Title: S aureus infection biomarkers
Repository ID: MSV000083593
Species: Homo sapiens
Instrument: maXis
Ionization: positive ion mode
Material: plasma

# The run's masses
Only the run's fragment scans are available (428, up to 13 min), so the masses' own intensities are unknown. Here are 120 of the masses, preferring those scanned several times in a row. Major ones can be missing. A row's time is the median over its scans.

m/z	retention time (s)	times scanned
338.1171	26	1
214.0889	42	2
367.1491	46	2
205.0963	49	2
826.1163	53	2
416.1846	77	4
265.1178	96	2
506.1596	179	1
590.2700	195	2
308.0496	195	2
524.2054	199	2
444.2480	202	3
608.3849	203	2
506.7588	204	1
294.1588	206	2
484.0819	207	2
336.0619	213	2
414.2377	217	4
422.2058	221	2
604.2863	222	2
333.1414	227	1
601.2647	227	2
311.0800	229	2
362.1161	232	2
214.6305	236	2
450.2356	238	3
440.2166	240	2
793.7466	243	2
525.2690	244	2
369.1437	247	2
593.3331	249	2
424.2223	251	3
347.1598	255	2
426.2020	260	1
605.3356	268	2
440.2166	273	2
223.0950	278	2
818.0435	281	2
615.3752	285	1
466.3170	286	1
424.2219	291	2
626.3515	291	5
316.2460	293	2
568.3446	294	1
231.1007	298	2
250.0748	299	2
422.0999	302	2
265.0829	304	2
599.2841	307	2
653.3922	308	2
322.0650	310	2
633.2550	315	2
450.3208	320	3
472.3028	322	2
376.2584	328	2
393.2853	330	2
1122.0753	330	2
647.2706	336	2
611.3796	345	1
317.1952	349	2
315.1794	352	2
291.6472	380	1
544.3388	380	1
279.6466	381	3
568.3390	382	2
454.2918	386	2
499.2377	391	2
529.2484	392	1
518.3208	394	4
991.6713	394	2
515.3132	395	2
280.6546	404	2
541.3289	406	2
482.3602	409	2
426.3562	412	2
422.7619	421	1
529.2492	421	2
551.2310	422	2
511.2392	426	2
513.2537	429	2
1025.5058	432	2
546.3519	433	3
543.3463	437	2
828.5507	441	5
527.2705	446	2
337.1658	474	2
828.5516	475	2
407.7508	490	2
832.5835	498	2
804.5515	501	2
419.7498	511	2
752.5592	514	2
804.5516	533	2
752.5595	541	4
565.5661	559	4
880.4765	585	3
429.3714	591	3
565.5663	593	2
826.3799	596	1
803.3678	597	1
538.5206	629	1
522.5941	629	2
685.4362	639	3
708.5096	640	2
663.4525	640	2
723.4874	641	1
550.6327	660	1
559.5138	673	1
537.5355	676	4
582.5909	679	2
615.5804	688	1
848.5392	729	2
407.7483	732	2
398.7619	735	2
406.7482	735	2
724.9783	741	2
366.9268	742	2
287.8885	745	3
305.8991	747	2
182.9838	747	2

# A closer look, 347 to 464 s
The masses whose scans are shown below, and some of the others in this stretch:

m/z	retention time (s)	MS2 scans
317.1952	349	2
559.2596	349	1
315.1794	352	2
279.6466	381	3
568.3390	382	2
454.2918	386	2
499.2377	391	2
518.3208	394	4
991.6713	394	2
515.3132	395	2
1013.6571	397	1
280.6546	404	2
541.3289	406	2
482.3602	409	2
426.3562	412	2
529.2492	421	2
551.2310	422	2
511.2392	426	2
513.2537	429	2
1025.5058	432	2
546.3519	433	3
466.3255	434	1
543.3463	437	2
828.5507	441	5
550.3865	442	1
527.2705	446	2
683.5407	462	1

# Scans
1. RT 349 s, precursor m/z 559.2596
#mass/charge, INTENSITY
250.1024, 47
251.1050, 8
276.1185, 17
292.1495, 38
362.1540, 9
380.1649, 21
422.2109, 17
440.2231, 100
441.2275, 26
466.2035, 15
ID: Likely formula C33H35FN2O5 ([M+H]+, ion C33H36FN2O5+). Class: Pyrroles.
Peak formulas, by exact mass: 250.1024: C17H13FN+ | 292.1495: C20H19FN+ | 362.1540: C23H21FNO2+ | 380.1649: C23H23FNO3+

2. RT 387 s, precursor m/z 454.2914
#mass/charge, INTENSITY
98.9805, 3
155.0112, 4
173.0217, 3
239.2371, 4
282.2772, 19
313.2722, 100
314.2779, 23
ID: Level 3: LPE 16:0 | C21H44NO7P | [M+H]+.
Peak formulas, by exact mass: 282.2772: C18H36NO+ | 313.2722: C19H37O3+

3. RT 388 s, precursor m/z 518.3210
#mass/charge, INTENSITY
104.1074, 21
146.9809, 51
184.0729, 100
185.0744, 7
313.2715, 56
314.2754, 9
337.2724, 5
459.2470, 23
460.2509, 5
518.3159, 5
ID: The ion is C24H50NNaO7P+. Class: Glycerophospholipids.
Peak formulas, by exact mass: 146.9809: C2H5NaO4P+ | 313.2715: C19H37O3+ | 337.2724: C21H37O3+ | 459.2470: C21H41NaO7P+ | 518.3159: C24H50NNaO7P+ precursor

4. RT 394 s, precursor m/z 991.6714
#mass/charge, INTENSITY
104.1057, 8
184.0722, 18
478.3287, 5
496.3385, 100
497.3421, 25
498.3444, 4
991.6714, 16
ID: The ion is C48H101N2O14P2+. Class: Glycerophospholipids.
Peak formulas, by exact mass: 104.1057: C5H14NO+ | 184.0722: C5H15NO4P+ | 991.6714: C48H101N2O14P2+ precursor

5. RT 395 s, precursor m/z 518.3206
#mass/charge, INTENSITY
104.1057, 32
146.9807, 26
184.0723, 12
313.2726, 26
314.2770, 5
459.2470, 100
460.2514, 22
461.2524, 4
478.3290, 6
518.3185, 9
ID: [M+Na]+ of C24H50NO7P. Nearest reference: LPC 16:0; the fit is partial. (lysophosphatidylcholine).
Peak formulas, by exact mass: 104.1057: C5H14NO+ | 146.9807: C2H5NaO4P+ | 313.2726: C19H37O3+ | 459.2470: C21H41NaO7P+ | 518.3185: C24H50NNaO7P+ precursor

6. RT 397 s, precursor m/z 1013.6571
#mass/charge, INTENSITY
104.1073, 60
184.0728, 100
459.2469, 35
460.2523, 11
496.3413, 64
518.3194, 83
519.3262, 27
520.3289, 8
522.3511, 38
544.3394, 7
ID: Elutes with scan 5, and together they fit one molecule, C24H50NO7P, as [M+Na]+ there and [2M+Na]+ here. So this ion is probably C48H100N2NaO14P2+.
Peak formulas, by exact mass: 104.1073: C5H14NO+

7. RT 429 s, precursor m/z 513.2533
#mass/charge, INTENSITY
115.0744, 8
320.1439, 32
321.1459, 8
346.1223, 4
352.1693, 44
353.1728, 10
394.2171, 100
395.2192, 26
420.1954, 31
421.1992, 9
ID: Likely formula C32H33FN2O3 ([M+H]+, ion C32H34FN2O3+). Class: Pyrroles.
Peak formulas, by exact mass: 115.0744: C6H11O2+ | 320.1439: C21H19FNO+ | 394.2171: C25H29FNO2+
Candidates for C32H33FN2O3 [M+H]+, with the chance of each: COC(=O)CCCCn1c(-c2ccc(F)cc2)c(-c2ccccc2)c(C(=O)Nc2ccccc2)c1C(C)C (in silico), p=0.22 | something else, p=0.78

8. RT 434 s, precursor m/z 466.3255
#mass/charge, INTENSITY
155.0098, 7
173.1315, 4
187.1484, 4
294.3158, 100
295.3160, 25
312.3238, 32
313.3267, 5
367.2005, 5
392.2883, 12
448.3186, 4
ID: [M+H]+ of LPE O-18:1, C23H48NO6P; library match, given at the level the spectrum supports. Class: ether lysophosphatidylethanolamine.
Peak formulas, by exact mass: 155.0098: C3H8O5P+ | 312.3238: C20H42NO+ | 392.2883: C20H43NO4P+

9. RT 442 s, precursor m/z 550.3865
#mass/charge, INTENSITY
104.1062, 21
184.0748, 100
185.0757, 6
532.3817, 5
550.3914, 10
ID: [M+H]+ of LPC 20:1, C28H56NO7P.
Peak formulas, by exact mass: 104.1062: C5H14NO+ | 184.0748: C12H10NO+

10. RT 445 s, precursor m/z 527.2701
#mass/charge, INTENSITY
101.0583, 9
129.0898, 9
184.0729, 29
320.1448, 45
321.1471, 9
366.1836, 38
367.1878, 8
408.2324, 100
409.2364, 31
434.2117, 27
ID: Likely formula C33H35FN2O3 ([M+H]+, ion C33H36FN2O3+). Class: Pyrroles.
Peak formulas, by exact mass: 101.0583: C5H9O2+ | 129.0898: C7H13O2+ | 408.2324: C26H31FNO2+ | 434.2117: C27H29FNO3+
Candidates for C33H35FN2O3 [M+H]+, with the chance of each: CCOC(=O)CCCCn1c(-c2ccc(F)cc2)c(-c2ccccc2)c(C(=O)Nc2ccccc2)c1C(C)C (in silico), p=0.22 | something else, p=0.78

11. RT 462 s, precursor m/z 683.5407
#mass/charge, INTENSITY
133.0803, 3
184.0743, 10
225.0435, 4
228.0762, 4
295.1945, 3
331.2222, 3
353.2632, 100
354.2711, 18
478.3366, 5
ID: The ion is C38H76NaO8+.
Peak formulas, by exact mass: 353.2632: C19H38NaO4+

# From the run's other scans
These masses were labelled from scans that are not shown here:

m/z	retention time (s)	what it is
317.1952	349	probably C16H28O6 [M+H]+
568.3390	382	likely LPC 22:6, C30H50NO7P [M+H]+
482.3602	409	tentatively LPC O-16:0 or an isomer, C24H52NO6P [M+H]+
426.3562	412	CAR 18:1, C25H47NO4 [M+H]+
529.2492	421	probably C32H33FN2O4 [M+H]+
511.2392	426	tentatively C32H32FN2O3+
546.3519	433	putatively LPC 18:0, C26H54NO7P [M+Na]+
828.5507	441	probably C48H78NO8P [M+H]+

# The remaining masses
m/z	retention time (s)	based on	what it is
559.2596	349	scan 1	probably C33H35FN2O5 [M+H]+
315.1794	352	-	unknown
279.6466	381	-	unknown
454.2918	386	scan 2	LPE 16:0, C21H44NO7P [M+H]+
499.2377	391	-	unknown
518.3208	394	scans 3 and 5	tentatively LPC 16:0 or an isomer, C24H50NO7P [M+Na]+
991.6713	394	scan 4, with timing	probably [2M+H]+ of the molecule that gives 518.3208 (tentatively LPC 16:0 or an isomer)
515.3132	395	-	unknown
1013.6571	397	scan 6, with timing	probably [2M+Na]+ of the molecule that gives 518.3208 (tentatively LPC 16:0 or an isomer)
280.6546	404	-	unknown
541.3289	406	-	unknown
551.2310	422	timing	probably [M+Na]+ of the molecule that gives 529.2492 (C32H33FN2O4)
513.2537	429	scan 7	probably C32H33FN2O3 [M+H]+
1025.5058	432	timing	probably [2M+H]+ of the molecule that gives 513.2537 (C32H33FN2O3)
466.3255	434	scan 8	putatively LPE O-18:1, C23H48NO6P [M+H]+
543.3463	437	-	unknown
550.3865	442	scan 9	LPC 20:1, C28H56NO7P [M+H]+
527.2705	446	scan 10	probably C33H35FN2O3 [M+H]+
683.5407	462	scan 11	C38H76NaO8+

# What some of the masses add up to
- At 394 s, 3 masses probably come from one molecule, tentatively LPC 16:0 or an isomer (C24H50NO7P): 518.3208 [M+Na]+, 991.6713 [2M+H]+ and 1013.6571 [2M+Na]+.
- At 421 s, 2 masses probably come from one molecule, C32H33FN2O4: 529.2492 [M+H]+ and 551.2310 [M+Na]+.
- At 429 s, 2 masses probably come from one molecule, C32H33FN2O3: 513.2537 [M+H]+ and 1025.5058 [2M+H]+.